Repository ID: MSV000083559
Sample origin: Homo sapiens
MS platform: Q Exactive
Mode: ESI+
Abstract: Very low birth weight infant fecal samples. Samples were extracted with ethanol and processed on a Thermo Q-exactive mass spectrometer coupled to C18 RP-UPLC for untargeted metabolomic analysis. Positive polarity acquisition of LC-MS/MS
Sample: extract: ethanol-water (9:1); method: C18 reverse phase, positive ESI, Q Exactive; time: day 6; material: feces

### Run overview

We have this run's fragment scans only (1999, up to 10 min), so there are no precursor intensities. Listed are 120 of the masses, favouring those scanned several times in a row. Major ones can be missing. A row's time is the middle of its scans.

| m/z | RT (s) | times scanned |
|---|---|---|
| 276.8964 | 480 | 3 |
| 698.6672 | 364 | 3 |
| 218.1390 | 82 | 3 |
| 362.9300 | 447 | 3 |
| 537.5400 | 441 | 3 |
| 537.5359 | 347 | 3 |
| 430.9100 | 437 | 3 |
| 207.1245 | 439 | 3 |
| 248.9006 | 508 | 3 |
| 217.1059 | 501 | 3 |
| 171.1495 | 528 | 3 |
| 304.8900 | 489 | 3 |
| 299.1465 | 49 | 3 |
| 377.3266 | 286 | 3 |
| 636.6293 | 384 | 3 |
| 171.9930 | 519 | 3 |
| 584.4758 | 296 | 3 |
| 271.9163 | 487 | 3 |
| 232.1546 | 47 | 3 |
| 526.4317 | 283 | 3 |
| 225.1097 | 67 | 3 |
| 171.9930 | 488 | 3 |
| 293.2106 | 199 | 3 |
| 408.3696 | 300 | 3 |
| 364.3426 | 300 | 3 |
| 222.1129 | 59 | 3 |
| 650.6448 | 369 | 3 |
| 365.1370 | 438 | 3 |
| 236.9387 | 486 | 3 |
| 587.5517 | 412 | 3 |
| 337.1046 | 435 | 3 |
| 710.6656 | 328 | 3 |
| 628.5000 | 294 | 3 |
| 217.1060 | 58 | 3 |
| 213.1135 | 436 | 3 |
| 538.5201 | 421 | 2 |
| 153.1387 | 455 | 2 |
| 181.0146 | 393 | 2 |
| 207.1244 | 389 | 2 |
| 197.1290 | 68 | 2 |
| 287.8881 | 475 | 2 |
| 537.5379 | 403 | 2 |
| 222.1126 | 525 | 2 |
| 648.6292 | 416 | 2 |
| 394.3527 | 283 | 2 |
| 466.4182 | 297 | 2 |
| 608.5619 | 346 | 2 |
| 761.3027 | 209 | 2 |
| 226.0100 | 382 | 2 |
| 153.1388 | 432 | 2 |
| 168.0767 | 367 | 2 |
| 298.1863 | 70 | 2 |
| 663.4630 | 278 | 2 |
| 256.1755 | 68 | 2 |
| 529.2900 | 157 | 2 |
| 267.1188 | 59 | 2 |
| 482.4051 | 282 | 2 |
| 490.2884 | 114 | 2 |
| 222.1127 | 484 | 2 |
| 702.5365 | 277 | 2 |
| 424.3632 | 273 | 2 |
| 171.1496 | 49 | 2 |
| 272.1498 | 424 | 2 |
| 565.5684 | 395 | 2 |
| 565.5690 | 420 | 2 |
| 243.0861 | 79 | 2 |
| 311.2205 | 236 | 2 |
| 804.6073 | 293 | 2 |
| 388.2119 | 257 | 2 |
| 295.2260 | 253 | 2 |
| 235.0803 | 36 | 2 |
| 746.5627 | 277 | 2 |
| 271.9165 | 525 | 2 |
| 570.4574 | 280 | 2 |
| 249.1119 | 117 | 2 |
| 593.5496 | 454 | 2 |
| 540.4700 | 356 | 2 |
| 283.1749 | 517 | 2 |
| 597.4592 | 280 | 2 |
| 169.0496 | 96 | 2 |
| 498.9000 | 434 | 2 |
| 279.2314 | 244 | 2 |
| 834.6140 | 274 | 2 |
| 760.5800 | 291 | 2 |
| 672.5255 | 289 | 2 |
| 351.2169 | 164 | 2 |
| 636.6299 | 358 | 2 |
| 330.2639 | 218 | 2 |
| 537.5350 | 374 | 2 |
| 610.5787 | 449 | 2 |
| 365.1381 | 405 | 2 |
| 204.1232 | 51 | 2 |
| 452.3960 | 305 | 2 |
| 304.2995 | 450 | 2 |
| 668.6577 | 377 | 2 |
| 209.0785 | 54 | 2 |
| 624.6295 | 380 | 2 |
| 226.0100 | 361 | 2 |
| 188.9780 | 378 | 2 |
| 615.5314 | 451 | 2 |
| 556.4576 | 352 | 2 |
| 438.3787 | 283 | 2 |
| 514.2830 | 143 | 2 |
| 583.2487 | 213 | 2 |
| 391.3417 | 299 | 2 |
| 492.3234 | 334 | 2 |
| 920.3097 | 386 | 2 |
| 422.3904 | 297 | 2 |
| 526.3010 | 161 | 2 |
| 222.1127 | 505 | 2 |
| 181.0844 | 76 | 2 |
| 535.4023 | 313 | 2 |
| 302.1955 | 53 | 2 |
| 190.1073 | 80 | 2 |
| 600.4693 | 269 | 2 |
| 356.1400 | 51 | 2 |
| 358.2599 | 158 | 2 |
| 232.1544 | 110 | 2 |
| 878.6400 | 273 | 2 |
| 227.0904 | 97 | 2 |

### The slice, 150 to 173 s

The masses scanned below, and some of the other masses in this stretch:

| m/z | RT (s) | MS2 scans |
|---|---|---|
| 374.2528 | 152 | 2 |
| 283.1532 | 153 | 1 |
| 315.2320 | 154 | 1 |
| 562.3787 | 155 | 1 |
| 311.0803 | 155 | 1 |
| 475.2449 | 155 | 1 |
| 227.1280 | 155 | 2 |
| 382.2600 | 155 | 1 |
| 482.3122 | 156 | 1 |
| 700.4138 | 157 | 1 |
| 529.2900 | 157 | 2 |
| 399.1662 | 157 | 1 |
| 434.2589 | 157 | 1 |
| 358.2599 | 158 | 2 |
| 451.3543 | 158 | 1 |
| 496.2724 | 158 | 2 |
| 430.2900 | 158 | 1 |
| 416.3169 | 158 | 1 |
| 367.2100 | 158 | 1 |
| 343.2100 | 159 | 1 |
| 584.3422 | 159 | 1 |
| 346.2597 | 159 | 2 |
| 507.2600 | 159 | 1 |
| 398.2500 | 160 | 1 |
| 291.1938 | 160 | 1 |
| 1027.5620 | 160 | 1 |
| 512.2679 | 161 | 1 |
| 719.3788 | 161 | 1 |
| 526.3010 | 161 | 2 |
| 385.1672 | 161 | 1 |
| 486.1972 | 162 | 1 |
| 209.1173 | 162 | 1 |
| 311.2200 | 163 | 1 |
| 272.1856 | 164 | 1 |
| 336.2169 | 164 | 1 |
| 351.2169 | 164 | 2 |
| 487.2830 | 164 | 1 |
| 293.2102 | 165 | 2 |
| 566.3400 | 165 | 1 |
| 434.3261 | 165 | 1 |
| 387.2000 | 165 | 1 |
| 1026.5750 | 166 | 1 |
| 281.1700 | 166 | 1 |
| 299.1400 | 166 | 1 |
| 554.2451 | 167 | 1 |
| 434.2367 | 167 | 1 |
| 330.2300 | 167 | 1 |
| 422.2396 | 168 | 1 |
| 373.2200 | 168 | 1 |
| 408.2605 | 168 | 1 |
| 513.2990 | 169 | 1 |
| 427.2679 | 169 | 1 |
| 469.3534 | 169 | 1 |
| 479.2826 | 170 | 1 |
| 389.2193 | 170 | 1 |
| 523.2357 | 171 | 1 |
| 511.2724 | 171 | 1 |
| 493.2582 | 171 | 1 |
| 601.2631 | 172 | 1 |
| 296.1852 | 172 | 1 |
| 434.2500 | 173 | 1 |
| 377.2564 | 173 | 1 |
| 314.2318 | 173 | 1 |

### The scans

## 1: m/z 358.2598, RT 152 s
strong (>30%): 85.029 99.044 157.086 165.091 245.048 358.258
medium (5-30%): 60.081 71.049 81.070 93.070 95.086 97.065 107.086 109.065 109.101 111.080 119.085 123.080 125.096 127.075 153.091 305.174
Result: Level 3: CAR 12:1;O | C19H35NO5 | [M+H]+.
Peak assignments:
60.081 = C3H10N+
71.049 = C4H7O+
81.070 = C6H9+
85.029 = C4H5O2+
93.070 = C7H9+
95.086 = C7H11+
97.065 = C6H9O+
99.044 = C5H7O2+
107.086 = C8H11+
109.065 = C7H9O+
109.101 = C8H13+
111.080 = C7H11O+
119.085 = C9H11+
123.080 = C8H11O+
125.096 = C8H13O+
127.075 = C7H11O2+
153.091 = C9H13O2+
157.086 = C8H13O3+
165.091 = C10H13O2+
358.258 = C19H36NO5+ precursor

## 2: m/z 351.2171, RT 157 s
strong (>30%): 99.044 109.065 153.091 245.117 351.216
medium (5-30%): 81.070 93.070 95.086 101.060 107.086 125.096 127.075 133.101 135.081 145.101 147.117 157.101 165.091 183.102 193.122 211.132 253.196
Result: The ion is C20H31O5+. This scan alone may not settle the call. (p = 0.97).
Peak assignments:
81.070 = C6H9+
93.070 = C7H9+
95.086 = C7H11+
99.044 = C5H7O2+
101.060 = C5H9O2+
107.086 = C8H11+
109.065 = C7H9O+
125.096 = C8H13O+
127.075 = C7H11O2+
133.101 = C10H13+
135.081 = C9H11O+
145.101 = C11H13+
147.117 = C11H15+
153.091 = C9H13O2+
157.101 = C12H13+
165.091 = C10H13O2+
183.102 = C10H15O3+
193.122 = C12H17O2+
211.132 = C12H19O3+
253.196 = C19H25+
351.216 = C20H31O5+ precursor

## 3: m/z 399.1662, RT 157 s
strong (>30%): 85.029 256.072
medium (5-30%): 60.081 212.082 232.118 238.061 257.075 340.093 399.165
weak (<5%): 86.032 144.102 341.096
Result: Tentative composition C20H23N4O5+. (p = 0.55).
Peak assignments:
60.081 = C3H10N+
85.029 = C4H5O2+
144.102 = C7H14NO2+
212.082 = C12H10N3O+
232.118 = C10H18NO5+
238.061 = C13H8N3O2+
256.072 = C13H10N3O3+
340.093 = C17H14N3O5+ loss of C3H9N
399.165 = C20H23N4O5+ precursor

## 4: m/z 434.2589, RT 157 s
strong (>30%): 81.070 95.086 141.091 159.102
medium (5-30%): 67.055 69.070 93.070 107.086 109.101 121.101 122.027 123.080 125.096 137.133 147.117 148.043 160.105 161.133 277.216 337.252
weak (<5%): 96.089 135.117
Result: Tentative composition C21H40NO6S+. (p = 0.78).
Peak assignments:
67.055 = C5H7+
69.070 = C5H9+
81.070 = C6H9+
93.070 = C7H9+
95.086 = C7H11+
107.086 = C8H11+
109.101 = C8H13+
121.101 = C9H13+
122.027 = C3H8NO2S+
123.080 = C8H11O+
125.096 = C8H13O+
135.117 = C10H15+
137.133 = C10H17+
141.091 = C8H13O2+
147.117 = C11H15+
148.043 = C5H10NO2S+
159.102 = C8H15O3+
161.133 = C12H17+
277.216 = C18H29O2+

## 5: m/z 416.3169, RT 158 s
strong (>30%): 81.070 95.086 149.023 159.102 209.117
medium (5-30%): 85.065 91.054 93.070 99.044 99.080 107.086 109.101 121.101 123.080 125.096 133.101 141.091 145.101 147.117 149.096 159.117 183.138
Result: Tentative composition C26H42NO3+. (p = 0.84).
Peak assignments:
81.070 = C6H9+
85.065 = C5H9O+
91.054 = C7H7+
93.070 = C7H9+
95.086 = C7H11+
99.044 = C5H7O2+
99.080 = C6H11O+
107.086 = C8H11+
109.101 = C8H13+
121.101 = C9H13+
123.080 = C8H11O+
125.096 = C8H13O+
133.101 = C10H13+
141.091 = C8H13O2+
145.101 = C11H13+
147.117 = C11H15+
149.023 = C8H5O3+
149.096 = C10H13O+
159.102 = C8H15O3+
159.117 = C12H15+
183.138 = C11H19O2+
209.117 = C12H17O3+

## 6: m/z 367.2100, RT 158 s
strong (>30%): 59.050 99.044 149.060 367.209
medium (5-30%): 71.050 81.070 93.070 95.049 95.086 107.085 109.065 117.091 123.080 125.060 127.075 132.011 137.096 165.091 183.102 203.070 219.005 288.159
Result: C20H31O6+; most likely C20H30O6 as [M+H]+. No structure assigned. This scan alone may not settle the call. (p = 0.70).
Peak assignments:
59.050 = C3H7O+
71.050 = C4H7O+
81.070 = C6H9+
93.070 = C7H9+
95.049 = C6H7O+
95.086 = C7H11+
99.044 = C5H7O2+
107.085 = C8H11+
109.065 = C7H9O+
117.091 = C6H13O2+
123.080 = C8H11O+
125.060 = C7H9O2+
127.075 = C7H11O2+
137.096 = C9H13O+
149.060 = C9H9O2+
165.091 = C10H13O2+
183.102 = C10H15O3+
367.209 = C20H31O6+ precursor

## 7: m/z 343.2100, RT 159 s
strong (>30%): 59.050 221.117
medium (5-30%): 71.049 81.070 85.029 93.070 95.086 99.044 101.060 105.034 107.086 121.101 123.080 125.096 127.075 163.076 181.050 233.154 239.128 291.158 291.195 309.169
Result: Tentative composition C18H31O6+. (p = 0.78).
Peak assignments:
59.050 = C3H7O+
71.049 = C4H7O+
81.070 = C6H9+
85.029 = C4H5O2+
93.070 = C7H9+
95.086 = C7H11+
99.044 = C5H7O2+
101.060 = C5H9O2+
105.034 = C7H5O+
107.086 = C8H11+
121.101 = C9H13+
123.080 = C8H11O+
125.096 = C8H13O+
127.075 = C7H11O2+
163.076 = C10H11O2+
181.050 = C9H9O4+
233.154 = C15H21O2+
239.128 = C13H19O4+
291.158 = C17H23O4+
309.169 = C17H25O5+

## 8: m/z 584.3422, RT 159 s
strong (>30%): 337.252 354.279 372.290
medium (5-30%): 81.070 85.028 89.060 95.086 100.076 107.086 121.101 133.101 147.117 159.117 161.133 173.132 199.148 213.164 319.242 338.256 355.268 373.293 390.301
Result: C30H50NO10+; most likely C30H49NO10 as [M+H]+. No structure assigned. (p = 0.87).
Peak assignments:
81.070 = C6H9+
85.028 = C4H5O2+
89.060 = C4H9O2+
95.086 = C7H11+
100.076 = C5H10NO+
107.086 = C8H11+
121.101 = C9H13+
133.101 = C10H13+
147.117 = C11H15+
159.117 = C12H15+
161.133 = C12H17+
173.132 = C13H17+
199.148 = C15H19+
213.164 = C16H21+
319.242 = C24H31+
354.279 = C24H36NO+
372.290 = C24H38NO2+
390.301 = C24H40NO3+

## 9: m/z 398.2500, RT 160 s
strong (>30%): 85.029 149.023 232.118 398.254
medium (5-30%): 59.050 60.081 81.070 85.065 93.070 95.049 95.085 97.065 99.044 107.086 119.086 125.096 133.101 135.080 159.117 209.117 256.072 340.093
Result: By mass alone: 159.117 C12H15+, 133.101 C10H13+, 125.096 C8H13O+, 119.086 C9H11+, 107.086 C8H11+, 97.065 C6H9O+, 95.085 C7H11+, 93.070 C7H9+, 85.065 C5H9O+, 85.029 C4H5O2+, 81.070 C6H9+, 60.081 C3H10N+, 59.050 C3H7O+. Commonly read as 85.029 (the acylcarnitine marker), though other structures fit. Formula: undetermined. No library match.

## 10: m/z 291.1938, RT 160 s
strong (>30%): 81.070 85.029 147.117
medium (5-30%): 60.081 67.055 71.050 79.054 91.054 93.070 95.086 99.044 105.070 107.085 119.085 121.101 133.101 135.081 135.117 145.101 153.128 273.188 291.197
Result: C18H27O3+; most likely C18H26O3 as [M+H]+. No structure assigned. This scan alone may not settle the call. (p = 0.79).
Peak assignments:
67.055 = C5H7+
71.050 = C4H7O+
79.054 = C6H7+
81.070 = C6H9+
85.029 = C4H5O2+
91.054 = C7H7+
93.070 = C7H9+
95.086 = C7H11+
99.044 = C5H7O2+
105.070 = C8H9+
107.085 = C8H11+
119.085 = C9H11+
121.101 = C9H13+
133.101 = C10H13+
135.081 = C9H11O+
135.117 = C10H15+
145.101 = C11H13+
147.117 = C11H15+
153.128 = C10H17O+
291.197 = C18H27O3+ precursor

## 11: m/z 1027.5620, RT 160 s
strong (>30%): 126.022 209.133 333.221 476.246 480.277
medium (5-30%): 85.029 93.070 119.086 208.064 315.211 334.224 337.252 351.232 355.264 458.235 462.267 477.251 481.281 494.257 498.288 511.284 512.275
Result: Tentative composition C52H87N2O14S2+. (p = 0.55).
Peak assignments:
85.029 = C4H5O2+
93.070 = C7H9+
119.086 = C9H11+
126.022 = C2H8NO3S+
208.064 = C7H14NO4S+
355.264 = C24H35O2+
462.267 = C26H40NO4S+

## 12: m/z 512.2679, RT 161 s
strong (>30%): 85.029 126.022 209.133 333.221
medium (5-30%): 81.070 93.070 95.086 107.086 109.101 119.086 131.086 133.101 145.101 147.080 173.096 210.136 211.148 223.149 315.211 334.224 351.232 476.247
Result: C26H42NO7S+; most likely C26H41NO7S as [M+H]+. No structure assigned. (p = 0.77).
Peak assignments:
81.070 = C6H9+
85.029 = C4H5O2+
93.070 = C7H9+
95.086 = C7H11+
107.086 = C8H11+
109.101 = C8H13+
119.086 = C9H11+
126.022 = C2H8NO3S+
131.086 = C10H11+
133.101 = C10H13+
145.101 = C11H13+
147.080 = C10H11O+
173.096 = C12H13O+
209.133 = C16H17+
211.148 = C16H19+
223.149 = C17H19+
315.211 = C24H27+
333.221 = C24H29O+
351.232 = C24H31O2+
476.247 = C26H38NO5S+ loss of 2 H2O

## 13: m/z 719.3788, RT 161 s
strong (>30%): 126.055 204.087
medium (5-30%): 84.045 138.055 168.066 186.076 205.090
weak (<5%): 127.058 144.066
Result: Tentative composition C34H59N2O12S+. (p = 0.50).
Peak assignments:
84.045 = C4H6NO+
126.055 = C6H8NO2+
138.055 = C7H8NO2+
168.066 = C8H10NO3+
186.076 = C8H12NO4+
204.087 = C8H14NO5+

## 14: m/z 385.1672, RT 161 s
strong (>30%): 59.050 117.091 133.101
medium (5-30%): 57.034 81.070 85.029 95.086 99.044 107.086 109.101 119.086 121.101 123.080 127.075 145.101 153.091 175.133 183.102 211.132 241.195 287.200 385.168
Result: Tentative formulas, best first: C19H29O6S+, score 0.61. If right, neutral C19H28O6S, [M+H]+. Assuming C19H29O6S+: peaks explained: 287.200 C19H27O2+, 241.195 C18H25+, 211.132 C12H19O3+, 183.102 C10H15O3+, 175.133 C9H19O3+, 153.091 C9H13O2+, 145.101 C11H13+, 133.101 C10H13+, 127.075 C7H11O2+, 123.080 C8H11O+, 121.101 C9H13+, 119.086 C9H11+, 117.091 C6H13O2+, 109.101 C8H13+, 107.086 C8H11+, 99.044 C5H7O2+, 95.086 C7H11+, 85.029 C4H5O2+, 81.070 C6H9+, 59.050 C3H7O+, 57.034 C3H5O+. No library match.

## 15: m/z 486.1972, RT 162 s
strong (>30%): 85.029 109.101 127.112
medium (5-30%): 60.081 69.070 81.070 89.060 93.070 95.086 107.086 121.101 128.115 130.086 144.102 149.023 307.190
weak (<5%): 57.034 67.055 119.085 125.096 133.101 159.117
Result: Tentative composition C22H32NO11+. (p = 0.57).
Peak assignments:
57.034 = C3H5O+
60.081 = C3H10N+
67.055 = C5H7+
69.070 = C5H9+
81.070 = C6H9+
85.029 = C4H5O2+
89.060 = C4H9O2+
93.070 = C7H9+
95.086 = C7H11+
107.086 = C8H11+
109.101 = C8H13+
119.085 = C9H11+
121.101 = C9H13+
125.096 = C8H13O+
127.112 = C8H15O+
130.086 = C6H12NO2+
144.102 = C7H14NO2+
149.023 = C8H5O3+
307.190 = C18H27O4+

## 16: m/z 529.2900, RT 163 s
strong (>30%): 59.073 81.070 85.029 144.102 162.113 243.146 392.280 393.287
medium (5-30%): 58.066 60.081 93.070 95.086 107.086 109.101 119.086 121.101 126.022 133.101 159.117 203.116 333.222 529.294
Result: By mass alone: 159.117 C12H15+, 133.101 C10H13+, 121.101 C9H13+, 119.086 C9H11+, 109.101 C8H13+, 107.086 C8H11+, 95.086 C7H11+, 93.070 C7H9+, 85.029 C4H5O2+, 81.070 C6H9+, 60.081 C3H10N+, 58.066 C3H8N+. Commonly read as 85.029 (the acylcarnitine marker), though other structures fit. Tentative formulas, best first: C29H41N2O7+, score 0.13. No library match.

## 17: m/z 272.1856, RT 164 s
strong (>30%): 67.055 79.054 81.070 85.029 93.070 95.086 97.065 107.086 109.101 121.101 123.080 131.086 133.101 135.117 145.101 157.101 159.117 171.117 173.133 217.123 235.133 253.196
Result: C14H26NO4+; most likely C14H22O4 as [M+NH4]+. No structure assigned. (p = 0.82).
Peak assignments:
67.055 = C5H7+
79.054 = C6H7+
81.070 = C6H9+
85.029 = C4H5O2+
93.070 = C7H9+
95.086 = C7H11+
97.065 = C6H9O+
107.086 = C8H11+
109.101 = C8H13+
121.101 = C9H13+
123.080 = C8H11O+
131.086 = C10H11+
133.101 = C10H13+
135.117 = C10H15+
145.101 = C11H13+
157.101 = C12H13+
159.117 = C12H15+
171.117 = C13H15+
173.133 = C13H17+

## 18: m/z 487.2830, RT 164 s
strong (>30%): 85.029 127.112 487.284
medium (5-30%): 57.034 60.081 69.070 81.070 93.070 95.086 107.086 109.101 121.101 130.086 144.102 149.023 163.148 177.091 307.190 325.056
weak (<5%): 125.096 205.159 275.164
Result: By mass alone: 163.148 C12H19+, 121.101 C9H13+, 109.101 C8H13+, 107.086 C8H11+, 95.086 C7H11+, 93.070 C7H9+, 85.029 C4H5O2+, 81.070 C6H9+, 69.070 C5H9+, 60.081 C3H10N+, 57.034 C3H5O+. Commonly read as 85.029 (the acylcarnitine marker), though other structures fit. Tentative formulas, best first: C24H43N2O6S+, score 0.20. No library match.

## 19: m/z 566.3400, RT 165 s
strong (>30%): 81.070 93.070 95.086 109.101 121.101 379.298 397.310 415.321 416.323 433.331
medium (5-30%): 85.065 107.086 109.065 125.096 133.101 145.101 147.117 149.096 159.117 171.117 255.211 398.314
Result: By mass alone: 171.117 C13H15+, 159.117 C12H15+, 149.096 C10H13O+, 147.117 C11H15+, 145.101 C11H13+, 133.101 C10H13+, 125.096 C8H13O+, 121.101 C9H13+, 109.101 C8H13+, 109.065 C7H9O+, 107.086 C8H11+, 95.086 C7H11+, 93.070 C7H9+, 85.065 C5H9O+, 81.070 C6H9+. Formula: undetermined. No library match.

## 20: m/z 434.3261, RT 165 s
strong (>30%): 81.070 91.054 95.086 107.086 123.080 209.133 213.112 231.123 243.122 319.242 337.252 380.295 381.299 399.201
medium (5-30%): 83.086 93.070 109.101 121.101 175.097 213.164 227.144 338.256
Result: Tentatively CC(CCC(=O)OCCN)C1CCC2C3C(O)CC4CC(O)CCC4(C)C3CC(O)C12C (C26H45NO5, [M+H-H2O]+). This scan alone may not settle the call. (p = 0.63).
Chance of each structure for C26H45NO5 [M+H-H2O]+:
CC(CCC(=O)OCCN)C1CCC2C3C(O)CC4CC(O)CCC4(C)C3CC(O)C12C, p=0.63
none of these, p=0.37
Peak assignments:
81.070 = C6H9+
83.086 = C6H11+
91.054 = C7H7+
93.070 = C7H9+
95.086 = C7H11+
107.086 = C8H11+
109.101 = C8H13+
121.101 = C9H13+
123.080 = C8H11O+
175.097 = C8H15O4+
209.133 = C16H17+
213.112 = C11H17O4+
213.164 = C16H21+
227.144 = C16H19O+
319.242 = C24H31+
337.252 = C24H33O+
380.295 = C26H38NO+ loss of 3 H2O

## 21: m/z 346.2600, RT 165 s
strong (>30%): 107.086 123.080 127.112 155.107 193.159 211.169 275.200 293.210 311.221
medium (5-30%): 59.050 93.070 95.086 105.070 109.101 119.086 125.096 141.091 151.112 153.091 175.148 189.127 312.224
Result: C18H36NO5+; most likely C18H32O5 as [M+NH4]+. No structure assigned. (p = 0.92).
Peak assignments:
59.050 = C3H7O+
93.070 = C7H9+
95.086 = C7H11+
105.070 = C8H9+
107.086 = C8H11+
109.101 = C8H13+
119.086 = C9H11+
123.080 = C8H11O+
125.096 = C8H13O+
127.112 = C8H15O+
141.091 = C8H13O2+
151.112 = C10H15O+
153.091 = C9H13O2+
155.107 = C9H15O2+
175.148 = C13H19+
189.127 = C13H17O+
211.169 = C13H23O2+
275.200 = C18H27O2+
293.210 = C18H29O3+ loss of 2 H2O + NH3
311.221 = C18H31O4+ loss of H2O + NH3

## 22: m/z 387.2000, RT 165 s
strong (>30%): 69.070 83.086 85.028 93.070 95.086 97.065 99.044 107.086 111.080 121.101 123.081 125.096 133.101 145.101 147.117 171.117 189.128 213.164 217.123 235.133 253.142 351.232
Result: Tentative composition C19H31O8+. (p = 0.70).
Peak assignments:
69.070 = C5H9+
83.086 = C6H11+
85.028 = C4H5O2+
93.070 = C7H9+
95.086 = C7H11+
97.065 = C6H9O+
99.044 = C5H7O2+
107.086 = C8H11+
111.080 = C7H11O+
121.101 = C9H13+
123.081 = C8H11O+
125.096 = C8H13O+
133.101 = C10H13+
145.101 = C11H13+
147.117 = C11H15+
171.117 = C13H15+
189.128 = C13H17O+
213.164 = C16H21+
235.133 = C14H19O3+
253.142 = C14H21O4+

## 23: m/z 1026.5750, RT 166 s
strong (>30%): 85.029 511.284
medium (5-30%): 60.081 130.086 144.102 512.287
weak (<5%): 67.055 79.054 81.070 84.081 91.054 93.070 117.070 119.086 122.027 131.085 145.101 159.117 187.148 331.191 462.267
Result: By mass alone: 85.029 C4H5O2+, 60.081 C3H10N+. Commonly read as 85.029 (the acylcarnitine marker), though other structures fit. Formula: undetermined. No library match.

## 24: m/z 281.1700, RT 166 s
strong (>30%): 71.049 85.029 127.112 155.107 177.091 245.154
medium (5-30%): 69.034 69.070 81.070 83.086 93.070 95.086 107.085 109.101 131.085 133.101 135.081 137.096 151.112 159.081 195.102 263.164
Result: Tentative composition C11H25N2O6+. Another ion of the same compound would help confirm this. (p = 0.72).
Peak assignments:
69.034 = C4H5O+
69.070 = C5H9+
71.049 = C4H7O+
81.070 = C6H9+
83.086 = C6H11+
85.029 = C4H5O2+
93.070 = C7H9+
95.086 = C7H11+
107.085 = C8H11+
109.101 = C8H13+
127.112 = C8H15O+
131.085 = C10H11+
133.101 = C10H13+
135.081 = C9H11O+
137.096 = C9H13O+
151.112 = C10H15O+
155.107 = C9H15O2+

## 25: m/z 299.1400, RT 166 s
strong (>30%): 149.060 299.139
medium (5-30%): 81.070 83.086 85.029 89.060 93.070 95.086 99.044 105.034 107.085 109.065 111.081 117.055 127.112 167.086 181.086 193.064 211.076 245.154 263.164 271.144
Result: Tentative composition C17H19N2O3+. This scan alone may not settle the call. (p = 0.57).
Peak assignments:
81.070 = C6H9+
83.086 = C6H11+
85.029 = C4H5O2+
93.070 = C7H9+
95.086 = C7H11+
99.044 = C5H7O2+
105.034 = C7H5O+
107.085 = C8H11+
109.065 = C7H9O+
111.081 = C7H11O+
117.055 = C5H9O3+
149.060 = C9H9O2+
167.086 = C13H11+
181.086 = C10H13O3+
193.064 = C14H9O+
211.076 = C14H11O2+ loss of C3H8N2O
271.144 = C16H19N2O2+ loss of CO
299.139 = C17H19N2O3+ precursor

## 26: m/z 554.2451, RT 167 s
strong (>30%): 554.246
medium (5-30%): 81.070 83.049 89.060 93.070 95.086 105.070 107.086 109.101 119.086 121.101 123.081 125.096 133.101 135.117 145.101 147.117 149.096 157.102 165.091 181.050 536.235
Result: Tentative composition C23H40NO14+. This scan alone may not settle the call. (p = 0.73).
Peak assignments:
81.070 = C6H9+
83.049 = C5H7O+
89.060 = C4H9O2+
93.070 = C7H9+
95.086 = C7H11+
105.070 = C8H9+
107.086 = C8H11+
109.101 = C8H13+
119.086 = C9H11+
121.101 = C9H13+
123.081 = C8H11O+
125.096 = C8H13O+
133.101 = C10H13+
135.117 = C10H15+
145.101 = C11H13+
147.117 = C11H15+
149.096 = C10H13O+
157.102 = C12H13+
165.091 = C10H13O2+
181.050 = C9H9O4+
536.235 = C23H38NO13+ loss of H2O
554.246 = C23H40NO14+ precursor

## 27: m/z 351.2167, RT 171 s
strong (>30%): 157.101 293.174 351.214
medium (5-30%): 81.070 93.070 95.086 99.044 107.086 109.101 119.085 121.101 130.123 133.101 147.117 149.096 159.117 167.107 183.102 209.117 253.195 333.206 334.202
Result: Mass differences fit H2O to 333.206. By mass alone: 159.117 C12H15+, 157.101 C12H13+, 147.117 C11H15+, 133.101 C10H13+, 121.101 C9H13+, 119.085 C9H11+, 109.101 C8H13+, 107.086 C8H11+, 95.086 C7H11+, 93.070 C7H9+, 81.070 C6H9+. Formula: undetermined. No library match.

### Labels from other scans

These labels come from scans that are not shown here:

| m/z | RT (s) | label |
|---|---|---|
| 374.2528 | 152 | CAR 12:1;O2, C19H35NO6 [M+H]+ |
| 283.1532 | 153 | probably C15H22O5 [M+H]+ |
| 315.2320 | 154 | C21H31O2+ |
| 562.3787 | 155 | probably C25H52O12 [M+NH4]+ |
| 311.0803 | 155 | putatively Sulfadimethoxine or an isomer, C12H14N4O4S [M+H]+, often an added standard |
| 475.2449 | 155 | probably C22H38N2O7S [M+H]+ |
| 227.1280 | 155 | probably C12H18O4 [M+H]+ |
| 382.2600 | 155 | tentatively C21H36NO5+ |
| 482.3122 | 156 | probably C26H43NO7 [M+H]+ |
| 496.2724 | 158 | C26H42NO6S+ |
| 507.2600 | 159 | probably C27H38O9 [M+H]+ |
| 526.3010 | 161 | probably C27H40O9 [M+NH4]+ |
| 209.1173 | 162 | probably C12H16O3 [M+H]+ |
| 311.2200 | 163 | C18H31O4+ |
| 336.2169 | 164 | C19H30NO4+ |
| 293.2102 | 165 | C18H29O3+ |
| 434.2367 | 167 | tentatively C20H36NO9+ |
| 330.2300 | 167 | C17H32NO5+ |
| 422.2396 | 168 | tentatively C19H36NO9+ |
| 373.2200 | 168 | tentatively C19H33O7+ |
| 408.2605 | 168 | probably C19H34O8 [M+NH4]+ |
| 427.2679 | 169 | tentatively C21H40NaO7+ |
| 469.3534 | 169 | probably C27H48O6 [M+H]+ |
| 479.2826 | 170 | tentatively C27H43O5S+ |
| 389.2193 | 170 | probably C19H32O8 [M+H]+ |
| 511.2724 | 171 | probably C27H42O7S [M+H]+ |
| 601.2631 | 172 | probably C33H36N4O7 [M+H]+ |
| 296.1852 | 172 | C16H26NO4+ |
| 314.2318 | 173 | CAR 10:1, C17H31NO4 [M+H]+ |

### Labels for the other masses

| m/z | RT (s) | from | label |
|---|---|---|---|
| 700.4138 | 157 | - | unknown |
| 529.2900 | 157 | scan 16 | unknown |
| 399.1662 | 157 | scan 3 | tentatively C20H23N4O5+ |
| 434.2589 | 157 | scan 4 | tentatively C21H40NO6S+ |
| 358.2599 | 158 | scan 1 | CAR 12:1;O, C19H35NO5 [M+H]+ |
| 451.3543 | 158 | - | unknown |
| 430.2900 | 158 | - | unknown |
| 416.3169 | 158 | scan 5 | tentatively C26H42NO3+ |
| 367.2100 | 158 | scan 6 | probably C20H30O6 [M+H]+ |
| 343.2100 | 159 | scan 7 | tentatively C18H31O6+ |
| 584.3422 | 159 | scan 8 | probably C30H49NO10 [M+H]+ |
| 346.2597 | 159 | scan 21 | probably C18H32O5 [M+NH4]+ |
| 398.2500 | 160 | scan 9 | unknown |
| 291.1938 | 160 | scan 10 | probably C18H26O3 [M+H]+ |
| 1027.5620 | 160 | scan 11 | tentatively C52H87N2O14S2+ |
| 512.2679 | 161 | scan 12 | probably C26H41NO7S [M+H]+ |
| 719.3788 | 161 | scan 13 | tentatively C34H59N2O12S+ |
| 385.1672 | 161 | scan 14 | unknown |
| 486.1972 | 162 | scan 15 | tentatively C22H32NO11+ |
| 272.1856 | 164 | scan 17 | probably C14H22O4 [M+NH4]+ |
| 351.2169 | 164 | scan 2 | probably C20H31O5+ |
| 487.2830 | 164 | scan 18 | unknown |
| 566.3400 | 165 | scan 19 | unknown |
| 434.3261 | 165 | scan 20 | tentatively CC(CCC(=O)OCCN)C1CCC2C3C(O)CC4CC(O)CCC4(C)C3CC(O)C12C, C26H45NO5 [M+H-H2O]+ |
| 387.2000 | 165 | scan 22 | tentatively C19H31O8+ |
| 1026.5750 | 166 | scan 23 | unknown |
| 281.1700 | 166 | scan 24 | tentatively C11H25N2O6+ |
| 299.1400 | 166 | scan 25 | tentatively C17H19N2O3+ |
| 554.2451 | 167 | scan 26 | tentatively C23H40NO14+ |
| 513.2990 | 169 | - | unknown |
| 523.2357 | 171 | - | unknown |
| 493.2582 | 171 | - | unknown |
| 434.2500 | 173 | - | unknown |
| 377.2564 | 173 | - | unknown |